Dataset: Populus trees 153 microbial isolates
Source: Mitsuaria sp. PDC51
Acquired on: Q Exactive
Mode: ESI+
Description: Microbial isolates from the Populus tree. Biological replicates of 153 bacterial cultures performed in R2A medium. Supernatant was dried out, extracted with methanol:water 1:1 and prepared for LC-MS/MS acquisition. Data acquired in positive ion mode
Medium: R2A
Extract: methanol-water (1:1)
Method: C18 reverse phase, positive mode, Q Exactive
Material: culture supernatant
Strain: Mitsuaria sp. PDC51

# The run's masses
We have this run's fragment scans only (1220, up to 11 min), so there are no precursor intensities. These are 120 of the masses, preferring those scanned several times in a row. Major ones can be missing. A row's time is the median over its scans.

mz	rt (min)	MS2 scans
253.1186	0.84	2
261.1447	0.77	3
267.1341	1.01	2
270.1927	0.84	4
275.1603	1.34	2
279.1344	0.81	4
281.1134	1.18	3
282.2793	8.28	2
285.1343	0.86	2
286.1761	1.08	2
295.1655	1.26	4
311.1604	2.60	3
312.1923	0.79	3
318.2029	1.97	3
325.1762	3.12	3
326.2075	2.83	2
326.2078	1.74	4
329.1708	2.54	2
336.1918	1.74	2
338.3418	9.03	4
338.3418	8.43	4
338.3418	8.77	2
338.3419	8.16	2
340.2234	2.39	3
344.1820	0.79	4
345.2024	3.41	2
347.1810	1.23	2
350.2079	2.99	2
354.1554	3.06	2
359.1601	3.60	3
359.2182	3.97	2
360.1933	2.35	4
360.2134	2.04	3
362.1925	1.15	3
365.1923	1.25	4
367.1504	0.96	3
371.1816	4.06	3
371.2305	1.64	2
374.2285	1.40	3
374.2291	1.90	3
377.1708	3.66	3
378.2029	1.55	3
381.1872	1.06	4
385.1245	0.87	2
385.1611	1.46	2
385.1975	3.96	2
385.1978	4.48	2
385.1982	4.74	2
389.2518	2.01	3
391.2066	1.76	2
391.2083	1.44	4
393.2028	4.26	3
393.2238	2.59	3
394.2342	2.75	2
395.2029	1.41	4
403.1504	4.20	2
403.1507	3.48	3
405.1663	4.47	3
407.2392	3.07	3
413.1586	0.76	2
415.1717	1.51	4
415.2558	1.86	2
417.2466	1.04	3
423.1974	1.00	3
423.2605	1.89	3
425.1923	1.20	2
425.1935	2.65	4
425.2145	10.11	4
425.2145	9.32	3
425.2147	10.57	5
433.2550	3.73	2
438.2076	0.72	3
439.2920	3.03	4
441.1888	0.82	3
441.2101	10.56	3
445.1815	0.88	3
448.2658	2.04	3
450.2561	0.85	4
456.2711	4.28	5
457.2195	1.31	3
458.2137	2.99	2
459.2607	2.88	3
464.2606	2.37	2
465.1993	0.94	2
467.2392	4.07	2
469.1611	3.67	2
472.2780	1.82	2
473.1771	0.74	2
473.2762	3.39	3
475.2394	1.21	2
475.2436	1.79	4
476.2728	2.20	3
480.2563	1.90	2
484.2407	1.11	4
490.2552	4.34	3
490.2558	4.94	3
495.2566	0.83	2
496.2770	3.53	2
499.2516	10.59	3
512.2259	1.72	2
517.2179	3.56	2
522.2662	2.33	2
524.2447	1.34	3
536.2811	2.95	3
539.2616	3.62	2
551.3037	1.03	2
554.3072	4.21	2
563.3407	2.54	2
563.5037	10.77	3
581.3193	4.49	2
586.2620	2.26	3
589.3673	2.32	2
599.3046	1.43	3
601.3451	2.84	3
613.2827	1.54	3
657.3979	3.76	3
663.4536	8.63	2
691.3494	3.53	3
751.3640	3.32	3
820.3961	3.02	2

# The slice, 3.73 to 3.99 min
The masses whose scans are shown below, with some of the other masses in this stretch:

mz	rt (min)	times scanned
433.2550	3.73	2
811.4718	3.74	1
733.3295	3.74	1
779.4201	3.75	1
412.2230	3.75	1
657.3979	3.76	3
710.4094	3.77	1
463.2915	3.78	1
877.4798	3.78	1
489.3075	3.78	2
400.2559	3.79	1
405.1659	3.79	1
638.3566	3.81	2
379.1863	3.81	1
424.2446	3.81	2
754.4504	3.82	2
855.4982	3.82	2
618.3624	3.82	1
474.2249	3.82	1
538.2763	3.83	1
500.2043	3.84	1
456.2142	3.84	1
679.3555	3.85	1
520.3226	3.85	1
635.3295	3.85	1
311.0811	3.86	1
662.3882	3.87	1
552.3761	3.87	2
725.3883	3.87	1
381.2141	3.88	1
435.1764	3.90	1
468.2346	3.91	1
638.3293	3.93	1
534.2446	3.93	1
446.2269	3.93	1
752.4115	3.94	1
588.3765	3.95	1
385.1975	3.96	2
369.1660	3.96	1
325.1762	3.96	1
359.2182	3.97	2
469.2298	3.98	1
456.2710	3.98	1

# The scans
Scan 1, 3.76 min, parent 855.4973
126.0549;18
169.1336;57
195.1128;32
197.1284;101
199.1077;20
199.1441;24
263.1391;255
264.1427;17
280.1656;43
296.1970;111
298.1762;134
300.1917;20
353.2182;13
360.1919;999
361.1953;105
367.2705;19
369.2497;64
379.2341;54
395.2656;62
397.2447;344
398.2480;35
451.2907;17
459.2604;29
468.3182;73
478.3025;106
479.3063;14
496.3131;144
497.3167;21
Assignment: Tentatively CC(C)C(NC(=O)C(NC(=O)C1CCCN1C(=O)C(N)C(C)O)C(C)C)C(=O)NC(C(=O)N1CCCC1C(=O)N1CCCC1C(=O)NC(Cc1ccccc1)C(=O)O)C(C)C or a related isomer (C43H66N8O10, [M+H]+).
Annotated peaks: 169.1336 C9H17N2O+ | 197.1284 C10H17N2O2+ | 263.1391 C14H19N2O3+ | 280.1656 C14H22N3O3+ | 296.1970 C15H26N3O3+ | 298.1762 C14H24N3O4+ | 360.1919 C19H26N3O4+

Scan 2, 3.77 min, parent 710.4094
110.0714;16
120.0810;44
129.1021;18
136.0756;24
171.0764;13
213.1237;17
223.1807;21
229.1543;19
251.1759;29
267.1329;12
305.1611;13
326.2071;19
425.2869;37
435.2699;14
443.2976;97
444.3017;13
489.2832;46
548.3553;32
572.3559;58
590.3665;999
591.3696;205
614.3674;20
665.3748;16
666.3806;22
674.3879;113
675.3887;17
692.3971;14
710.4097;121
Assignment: Neutral losses: 2 H2O to 674.3879. No formula scored well. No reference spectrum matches.

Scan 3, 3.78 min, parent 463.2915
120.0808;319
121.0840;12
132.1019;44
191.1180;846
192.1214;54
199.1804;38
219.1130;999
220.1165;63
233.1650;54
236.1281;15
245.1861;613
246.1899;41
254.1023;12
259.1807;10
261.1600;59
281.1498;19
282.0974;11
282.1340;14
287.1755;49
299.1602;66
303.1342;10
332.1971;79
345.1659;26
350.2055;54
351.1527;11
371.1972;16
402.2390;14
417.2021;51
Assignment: Likely formula C24H38N4O5 ([M+H]+, ion C24H39N4O5+).
Annotated peaks: 132.1019 C6H14NO2+ | 191.1180 C11H15N2O+ | 219.1130 C12H15N2O2+ | 233.1650 C14H21N2O+ | 245.1861 C12H25N2O3+ | 261.1600 C15H21N2O2+ | 287.1755 C17H23N2O2+ | 299.1602 C14H23N2O5+ | 332.1971 C18H26N3O3+
Structure candidates for C24H38N4O5 [M+H]+, most likely first: CC(C)CC(NC(=O)C(CC(C)C)NC(=O)C(Cc1ccccc1)NC(=O)C(C)N)C(=O)O (in silico): 9% | CCC(C)C(NC(=O)C(CC(C)C)NC(=O)C(Cc1ccccc1)NC(=O)C(C)N)C(=O)O (in silico): 3% | other: 88%

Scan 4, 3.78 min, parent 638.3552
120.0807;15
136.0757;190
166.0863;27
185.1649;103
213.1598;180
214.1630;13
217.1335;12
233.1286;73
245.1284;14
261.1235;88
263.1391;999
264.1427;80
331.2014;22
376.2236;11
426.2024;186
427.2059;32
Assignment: Likely formula C34H47N5O7 ([M+H]+, ion C34H48N5O7+). Likely class: Polypeptides.
Annotated peaks: 185.1649 C10H21N2O+ | 213.1598 C11H21N2O2+ | 233.1286 C13H17N2O2+ | 261.1235 C14H17N2O3+ | 263.1391 C14H19N2O3+ | 426.2024 C23H28N3O5+

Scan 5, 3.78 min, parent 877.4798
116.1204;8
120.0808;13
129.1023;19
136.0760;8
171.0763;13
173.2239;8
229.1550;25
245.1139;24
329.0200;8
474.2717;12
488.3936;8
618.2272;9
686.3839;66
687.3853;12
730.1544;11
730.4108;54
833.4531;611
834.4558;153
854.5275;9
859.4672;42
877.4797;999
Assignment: Appears at about the same time as scan 1, and together they fit one molecule, C43H66N8O10, as [M+H]+ there and [M+Na]+ here. That would make the ion C43H66N8NaO10+.
Annotated peaks: 229.1550 C11H21N2O3+ | 686.3839 C32H53N7NaO8+ | 730.4108 C34H57N7NaO9+ | 833.4531 C41H62N8NaO9+ (loss of C2H4O) | 859.4672 C43H64N8NaO9+ (loss of H2O) | 877.4797 precursor

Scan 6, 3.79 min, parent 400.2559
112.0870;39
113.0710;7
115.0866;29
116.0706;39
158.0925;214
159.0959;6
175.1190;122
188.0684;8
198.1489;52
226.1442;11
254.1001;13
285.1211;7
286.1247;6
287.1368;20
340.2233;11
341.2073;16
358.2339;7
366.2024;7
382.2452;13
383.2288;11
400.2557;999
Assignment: Likely formula C18H33N5O5 ([M+H]+, ion C18H34N5O5+).
Annotated peaks: 112.0870 C5H10N3+ | 115.0866 C5H11N2O+ | 116.0706 C5H10NO2+ | 158.0925 C6H12N3O2+ | 175.1190 C6H15N4O2+ | 198.1489 C11H20NO2+ | 226.1442 C12H20NO3+ | 340.2233 C17H30N3O4+ (loss of CH4N2O) | 341.2073 C17H29N2O5+ (loss of CH5N3) | 382.2452 C18H32N5O4+ (loss of H2O) | 383.2288 C18H31N4O5+ (loss of NH3) | 400.2557 precursor

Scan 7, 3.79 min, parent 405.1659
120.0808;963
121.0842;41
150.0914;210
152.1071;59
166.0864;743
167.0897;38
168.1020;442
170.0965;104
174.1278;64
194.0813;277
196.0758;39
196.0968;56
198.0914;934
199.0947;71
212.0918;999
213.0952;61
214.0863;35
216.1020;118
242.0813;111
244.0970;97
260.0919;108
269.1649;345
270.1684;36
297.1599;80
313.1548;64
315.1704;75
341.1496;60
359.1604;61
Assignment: Likely formula C20H24N2O7 ([M+H]+, ion C20H25N2O7+).
Annotated peaks: 150.0914 C9H12NO+ | 152.1071 C9H14NO+ | 166.0864 C9H12NO2+ | 168.1020 C9H14NO2+ | 170.0965 C12H12N+ | 174.1278 C12H16N+ | 194.0813 C10H12NO3+ | 196.0968 C10H14NO3+ | 198.0914 C13H12NO+ | 212.0918 C10H14NO4+ | 216.1020 C13H14NO2+ | 242.0813 C14H12NO3+ | 244.0970 C14H14NO3+ | 260.0919 C14H14NO4+ | 269.1649 C17H21N2O+ | 297.1599 C18H21N2O2+ | 313.1548 C18H21N2O3+ (loss of C2H4O4) | 315.1704 C18H23N2O3+ (loss of C2H2O4) | 341.1496 C19H21N2O4+ (loss of CH2O2 + H2O) | 359.1604 C19H23N2O5+ (loss of CH2O2)

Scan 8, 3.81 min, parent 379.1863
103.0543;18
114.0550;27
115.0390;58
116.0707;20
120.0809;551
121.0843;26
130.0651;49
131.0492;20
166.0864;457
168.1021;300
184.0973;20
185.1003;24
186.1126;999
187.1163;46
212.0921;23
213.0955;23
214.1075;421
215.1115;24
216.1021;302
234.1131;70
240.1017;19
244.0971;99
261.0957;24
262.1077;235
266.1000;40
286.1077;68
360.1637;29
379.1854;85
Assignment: Likely formula C19H26N2O6 ([M+H]+, ion C19H27N2O6+). Likely class: Carboxylic acids and derivatives.
Annotated peaks: 115.0390 C5H7O3+ | 130.0651 C9H8N+ | 166.0864 C9H12NO2+ | 168.1021 C9H14NO2+ | 186.1126 C9H16NO3+ | 214.1075 C10H16NO4+ | 216.1021 C13H14NO2+ | 234.1131 C13H16NO3+ | 244.0971 C14H14NO3+ | 262.1077 C14H16NO4+ | 286.1077 C16H16NO4+ | 379.1854 precursor

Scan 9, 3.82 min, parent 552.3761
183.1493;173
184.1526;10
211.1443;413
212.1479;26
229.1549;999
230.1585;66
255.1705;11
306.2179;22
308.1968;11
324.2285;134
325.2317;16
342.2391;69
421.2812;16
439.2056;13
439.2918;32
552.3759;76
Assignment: Likely formula C28H49N5O6 ([M+H]+, ion C28H50N5O6+).
Annotated peaks: 183.1493 C10H19N2O+ | 211.1443 C11H19N2O2+ | 229.1549 C11H21N2O3+ | 324.2285 C17H30N3O3+ | 342.2391 C17H32N3O4+ | 552.3759 precursor
Structure candidates for C28H49N5O6 [M+H]+, most likely first: CC(C)CC(N)C(=O)N1CCCC1C(=O)NC(CC(C)C)C(=O)N1CCCC1C(=O)NC(CC(C)C)C(=O)O: 33% | CCC(C)C(N)C(=O)N1CCCC1C(=O)NC(C(=O)N1CCCC1C(=O)NC(C(=O)O)C(C)CC)C(C)CC (in silico): 10% | other: 57%

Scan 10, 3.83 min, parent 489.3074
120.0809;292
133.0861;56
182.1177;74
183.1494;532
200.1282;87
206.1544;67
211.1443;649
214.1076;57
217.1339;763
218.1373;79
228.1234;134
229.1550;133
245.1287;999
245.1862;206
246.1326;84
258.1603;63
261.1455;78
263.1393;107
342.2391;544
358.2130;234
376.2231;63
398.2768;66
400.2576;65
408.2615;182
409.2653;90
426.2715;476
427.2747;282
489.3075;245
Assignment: Likely formula C26H40N4O5 ([M+H]+, ion C26H41N4O5+). Likely class: Polypeptides.
Annotated peaks: 182.1177 C10H16NO2+ | 183.1494 C10H19N2O+ | 200.1282 C10H18NO3+ | 206.1544 C13H20NO+ | 211.1443 C11H19N2O2+ | 214.1076 C10H16NO4+ | 217.1339 C13H17N2O+ | 228.1234 C11H18NO4+ | 229.1550 C11H21N2O3+ | 245.1287 C14H17N2O2+ | 245.1862 C12H25N2O3+ | 258.1603 C15H20N3O+ | 261.1455 C11H21N2O5+ | 263.1393 C14H19N2O3+ | 342.2391 C17H32N3O4+ | 358.2130 C20H28N3O3+ | 376.2231 C20H30N3O4+ | 408.2615 C22H36N2O5+• | 489.3075 precursor

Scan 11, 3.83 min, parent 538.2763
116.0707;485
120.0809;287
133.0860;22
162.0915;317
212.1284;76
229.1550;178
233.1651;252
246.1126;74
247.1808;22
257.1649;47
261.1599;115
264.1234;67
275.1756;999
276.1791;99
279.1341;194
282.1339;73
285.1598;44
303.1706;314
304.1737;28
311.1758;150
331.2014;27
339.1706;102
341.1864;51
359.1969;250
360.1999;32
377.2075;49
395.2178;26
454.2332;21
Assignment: Likely formula C26H39N3O9 ([M+H]+, ion C26H40N3O9+). Likely class: Carboxylic acids and derivatives.
Annotated peaks: 116.0707 C5H10NO2+ | 162.0915 C10H12NO+ | 212.1284 C11H18NO3+ | 229.1550 C11H21N2O3+ | 233.1651 C14H21N2O+ | 246.1126 C14H16NO3+ | 257.1649 C16H21N2O+ | 261.1599 C15H21N2O2+ | 264.1234 C14H18NO4+ | 275.1756 C16H23N2O2+ | 279.1341 C14H19N2O4+ | 282.1339 C14H20NO5+ | 285.1598 C17H21N2O2+ | 303.1706 C17H23N2O3+ | 311.1758 C19H23N2O2+ | 341.1864 C20H25N2O3+ | 359.1969 C20H27N2O4+ | 377.2075 C20H29N2O5+

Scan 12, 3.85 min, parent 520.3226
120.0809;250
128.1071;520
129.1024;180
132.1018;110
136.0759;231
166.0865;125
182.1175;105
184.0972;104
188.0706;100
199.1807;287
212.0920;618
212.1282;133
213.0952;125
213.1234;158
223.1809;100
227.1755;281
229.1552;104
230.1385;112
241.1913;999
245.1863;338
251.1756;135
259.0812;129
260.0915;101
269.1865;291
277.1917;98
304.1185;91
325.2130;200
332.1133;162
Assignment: Low-mass fragments fit 132.1018 C6H14NO2+, 128.1071 C7H14NO+. No formula scored well. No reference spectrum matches.

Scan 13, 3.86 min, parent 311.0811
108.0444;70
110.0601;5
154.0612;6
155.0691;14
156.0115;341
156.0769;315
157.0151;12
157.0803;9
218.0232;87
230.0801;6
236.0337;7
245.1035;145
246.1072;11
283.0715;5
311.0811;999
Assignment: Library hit: Sulfadimethoxine; C12H14N4O4S; [M+H]+; c1(OC)nc(NS(=O)(=O)c2ccc(N)cc2)cc(OC)n1.
Annotated peaks: 108.0444 C6H6NO+ | 156.0115 C6H6NO2S+ | 156.0769 C6H10N3O2+ | 218.0232 C6H8N3O4S+ (loss of C6H7N) | 245.1035 C12H13N4O2+ (loss of H2O2S) | 311.0811 precursor

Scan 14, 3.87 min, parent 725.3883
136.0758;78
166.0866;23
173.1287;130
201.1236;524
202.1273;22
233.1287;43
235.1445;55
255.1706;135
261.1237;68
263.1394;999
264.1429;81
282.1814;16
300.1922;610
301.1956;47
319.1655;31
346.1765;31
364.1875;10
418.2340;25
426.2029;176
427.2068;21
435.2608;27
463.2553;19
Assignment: Likely formula C37H52N6O9 ([M+H]+, ion C37H53N6O9+).
Annotated peaks: 173.1287 C8H17N2O2+ | 201.1236 C9H17N2O3+ | 233.1287 C13H17N2O2+ | 235.1445 C13H19N2O2+ | 255.1706 C13H23N2O3+ | 261.1237 C14H17N2O3+ | 263.1394 C14H19N2O3+ | 300.1922 C14H26N3O4+ | 426.2029 C23H28N3O5+
Structure candidates for C37H52N6O9 [M+H]+, most likely first: CC(C)CC(NC(=O)C(N)CO)C(=O)NC(C(=O)NC(Cc1ccc(O)cc1)C(=O)N1CCCC1C(=O)NC(Cc1ccccc1)C(=O)O)C(C)C (in silico): 10% | other: 90%

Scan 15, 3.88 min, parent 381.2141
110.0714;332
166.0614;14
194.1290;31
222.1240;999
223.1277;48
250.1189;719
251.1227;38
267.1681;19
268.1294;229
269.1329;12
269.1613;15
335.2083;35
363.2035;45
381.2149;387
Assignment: Likely formula C18H28N4O5 ([M+H]+, ion C18H29N4O5+). Likely class: Carboxylic acids and derivatives.
Annotated peaks: 110.0714 C5H8N3+ | 222.1240 C11H16N3O2+ | 250.1189 C12H16N3O3+ | 268.1294 C12H18N3O4+ | 363.2035 C18H27N4O4+ (loss of H2O) | 381.2149 precursor

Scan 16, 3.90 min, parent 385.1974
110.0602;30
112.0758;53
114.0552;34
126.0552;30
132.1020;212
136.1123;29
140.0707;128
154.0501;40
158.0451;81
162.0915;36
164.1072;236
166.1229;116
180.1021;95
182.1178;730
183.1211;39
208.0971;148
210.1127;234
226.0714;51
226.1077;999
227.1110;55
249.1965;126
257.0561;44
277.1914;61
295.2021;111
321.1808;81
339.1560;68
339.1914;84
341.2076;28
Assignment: Likely formula C18H28N2O7 ([M+H]+, ion C18H29N2O7+).
Annotated peaks: 112.0758 C6H10NO+ | 132.1020 C6H14NO2+ | 140.0707 C7H10NO2+ | 154.0501 C7H8NO3+ | 158.0451 C6H8NO4+ | 164.1072 C10H14NO+ | 166.1229 C10H16NO+ | 180.1021 C10H14NO2+ | 182.1178 C10H16NO2+ | 208.0971 C11H14NO3+ | 210.1127 C11H16NO3+ | 226.0714 C10H12NO5+ | 226.1077 C11H16NO4+ | 249.1965 C15H25N2O+ | 277.1914 C16H25N2O2+ | 295.2021 C16H27N2O3+ (loss of C2H2O4) | 321.1808 C17H25N2O4+ (loss of CH2O2 + H2O) | 339.1560 C16H23N2O6+ (loss of C2H6O) | 339.1914 C17H27N2O5+ (loss of CH2O2)

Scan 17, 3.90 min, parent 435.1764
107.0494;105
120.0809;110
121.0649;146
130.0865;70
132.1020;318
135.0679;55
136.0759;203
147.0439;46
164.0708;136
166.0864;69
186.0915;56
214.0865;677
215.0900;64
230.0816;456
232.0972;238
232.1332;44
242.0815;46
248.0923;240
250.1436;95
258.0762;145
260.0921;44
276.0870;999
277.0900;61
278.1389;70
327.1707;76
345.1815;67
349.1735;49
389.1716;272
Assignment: Likely formula C21H26N2O8 ([M+H]+, ion C21H27N2O8+).
Annotated peaks: 107.0494 C7H7O+ | 121.0649 C8H9O+ | 130.0865 C6H12NO2+ | 132.1020 C6H14NO2+ | 147.0439 C9H7O2+ | 164.0708 C9H10NO2+ | 166.0864 C9H12NO2+ | 186.0915 C12H12NO+ | 214.0865 C13H12NO2+ | 230.0816 C13H12NO3+ | 232.0972 C13H14NO3+ | 232.1332 C14H18NO2+ | 242.0815 C14H12NO3+ | 248.0923 C13H14NO4+ | 250.1436 C14H20NO3+ | 258.0762 C14H12NO4+ | 260.0921 C14H14NO4+ | 276.0870 C14H14NO5+ | 278.1389 C15H20NO4+ | 327.1707 C19H23N2O3+ | 345.1815 C19H25N2O4+ (loss of C2H2O4) | 389.1716 C20H25N2O6+ (loss of CH2O2)

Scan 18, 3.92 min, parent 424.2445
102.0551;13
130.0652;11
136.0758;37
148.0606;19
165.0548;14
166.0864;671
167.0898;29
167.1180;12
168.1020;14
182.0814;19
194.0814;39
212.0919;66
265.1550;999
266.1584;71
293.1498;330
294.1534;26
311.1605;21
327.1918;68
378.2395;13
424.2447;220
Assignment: Likely formula C21H33N3O6 ([M+H]+, ion C21H34N3O6+).
Annotated peaks: 166.0864 C9H12NO2+ | 212.0919 C10H14NO4+ | 265.1550 C14H21N2O3+ | 293.1498 C15H21N2O4+ | 327.1918 C16H27N2O5+ (loss of C5H7NO) | 424.2447 precursor

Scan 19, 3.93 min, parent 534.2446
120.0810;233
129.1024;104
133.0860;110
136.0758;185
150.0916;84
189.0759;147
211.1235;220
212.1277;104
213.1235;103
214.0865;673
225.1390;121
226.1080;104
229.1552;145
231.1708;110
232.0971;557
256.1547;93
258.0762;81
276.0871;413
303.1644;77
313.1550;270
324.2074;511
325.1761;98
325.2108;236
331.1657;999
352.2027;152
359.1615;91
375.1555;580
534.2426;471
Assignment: Neutral losses: C8H13NO5 to 331.1657. Low-mass fragments fit 150.0916 C9H12NO+, 133.0860 C6H13O3+. Ranked ion formulas (unconfirmed): C26H36N3O9+ 0.32. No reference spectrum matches.

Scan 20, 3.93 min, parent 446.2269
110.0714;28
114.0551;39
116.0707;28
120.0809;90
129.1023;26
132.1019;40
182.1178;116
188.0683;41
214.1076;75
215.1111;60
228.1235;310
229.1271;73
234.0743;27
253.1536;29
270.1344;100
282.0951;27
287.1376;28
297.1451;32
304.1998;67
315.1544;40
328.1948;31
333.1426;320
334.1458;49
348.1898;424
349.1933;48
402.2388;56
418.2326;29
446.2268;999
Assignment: Likely formula C21H33N3O6 ([M+Na]+, ion C21H33N3NaO6+). Another ion of the same compound would help confirm this.
Annotated peaks: 110.0714 C5H8N3+ | 114.0551 C5H8NO2+ | 116.0707 C5H10NO2+ | 132.1019 C6H14NO2+ | 182.1178 C10H16NO2+ | 188.0683 C9H11NNaO2+ | 214.1076 C10H16NO4+ | 228.1235 C11H18NO4+ | 234.0743 C10H13NNaO4+ | 270.1344 C13H20NO5+ | 282.0951 C11H17NNaO6+ | 287.1376 C14H20N2NaO3+ | 297.1451 C14H21N2O5+ | 304.1998 C15H27N3NaO2+ | 315.1544 C14H23N2O6+ | 333.1426 C15H22N2NaO5+ | 348.1898 C16H27N3NaO4+ (loss of C5H6O2) | 418.2326 C20H33N3NaO5+ (loss of CO) | 446.2268 precursor

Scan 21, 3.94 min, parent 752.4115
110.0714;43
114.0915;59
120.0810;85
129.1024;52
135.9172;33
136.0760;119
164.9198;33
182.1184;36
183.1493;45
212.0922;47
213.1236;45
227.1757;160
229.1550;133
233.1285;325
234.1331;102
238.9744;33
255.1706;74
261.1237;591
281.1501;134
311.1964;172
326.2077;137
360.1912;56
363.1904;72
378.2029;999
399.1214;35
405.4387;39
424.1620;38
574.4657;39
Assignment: Low-mass fragments fit 114.0915 C6H12NO+. Ranked ion formulas (unconfirmed): C41H58N3O10+ 0.12. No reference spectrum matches.

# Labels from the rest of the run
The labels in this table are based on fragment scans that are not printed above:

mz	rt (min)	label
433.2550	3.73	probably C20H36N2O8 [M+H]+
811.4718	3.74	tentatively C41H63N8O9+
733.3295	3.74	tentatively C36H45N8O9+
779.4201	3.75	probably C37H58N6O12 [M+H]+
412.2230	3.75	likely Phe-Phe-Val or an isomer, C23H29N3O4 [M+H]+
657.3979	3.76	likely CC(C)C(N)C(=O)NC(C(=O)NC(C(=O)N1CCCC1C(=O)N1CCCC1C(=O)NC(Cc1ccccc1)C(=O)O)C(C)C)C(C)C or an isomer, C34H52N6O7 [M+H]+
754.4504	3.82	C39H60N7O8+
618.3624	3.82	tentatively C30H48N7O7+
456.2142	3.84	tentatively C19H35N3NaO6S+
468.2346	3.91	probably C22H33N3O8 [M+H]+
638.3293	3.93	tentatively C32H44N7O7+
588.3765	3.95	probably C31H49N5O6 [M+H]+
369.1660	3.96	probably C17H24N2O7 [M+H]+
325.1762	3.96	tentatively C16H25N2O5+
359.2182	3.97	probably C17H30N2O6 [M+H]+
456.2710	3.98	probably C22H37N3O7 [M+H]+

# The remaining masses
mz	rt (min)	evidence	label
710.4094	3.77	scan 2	unknown
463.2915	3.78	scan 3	probably C24H38N4O5 [M+H]+
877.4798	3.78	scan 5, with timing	probably [M+Na]+ of the molecule that gives 855.4982 (C43H66N8O10)
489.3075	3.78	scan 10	probably C26H40N4O5 [M+H]+
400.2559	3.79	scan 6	probably C18H33N5O5 [M+H]+
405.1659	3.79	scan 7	probably C20H24N2O7 [M+H]+
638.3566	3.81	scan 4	probably C34H47N5O7 [M+H]+
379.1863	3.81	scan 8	probably C19H26N2O6 [M+H]+
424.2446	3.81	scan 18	probably C21H33N3O6 [M+H]+
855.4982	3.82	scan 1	tentatively CC(C)C(NC(=O)C(NC(=O)C1CCCN1C(=O)C(N)C(C)O)C(C)C)C(=O)NC(C(=O)N1CCCC1C(=O)N1CCCC1C(=O)NC(Cc1ccccc1)C(=O)O)C(C)C or an isomer, C43H66N8O10 [M+H]+
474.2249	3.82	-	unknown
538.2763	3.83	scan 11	probably C26H39N3O9 [M+H]+
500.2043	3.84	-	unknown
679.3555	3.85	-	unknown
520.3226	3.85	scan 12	unknown
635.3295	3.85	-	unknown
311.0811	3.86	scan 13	putatively Sulfadimethoxine, C12H14N4O4S [M+H]+, often an added standard
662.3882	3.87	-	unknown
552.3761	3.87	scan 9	probably C28H49N5O6 [M+H]+
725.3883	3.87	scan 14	probably C37H52N6O9 [M+H]+
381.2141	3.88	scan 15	probably C18H28N4O5 [M+H]+
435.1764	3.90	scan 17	probably C21H26N2O8 [M+H]+
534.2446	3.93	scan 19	unknown
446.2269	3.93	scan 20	probably C21H33N3O6 [M+Na]+
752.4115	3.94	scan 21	unknown
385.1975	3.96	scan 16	probably C18H28N2O7 [M+H]+
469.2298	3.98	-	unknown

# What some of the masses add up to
- At 3.82 min, 2 masses probably come from one molecule, tentatively CC(C)C(NC(=O)C(NC(=O)C1CCCN1C(=O)C(N)C(C)O)C(C)C)C(=O)NC(C(=O)N1CCCC1C(=O)N1CCCC1C(=O)NC(Cc1ccccc1)C(=O)O)C(C)C or an isomer (C43H66N8O10): 855.4982 [M+H]+ and 877.4798 [M+Na]+.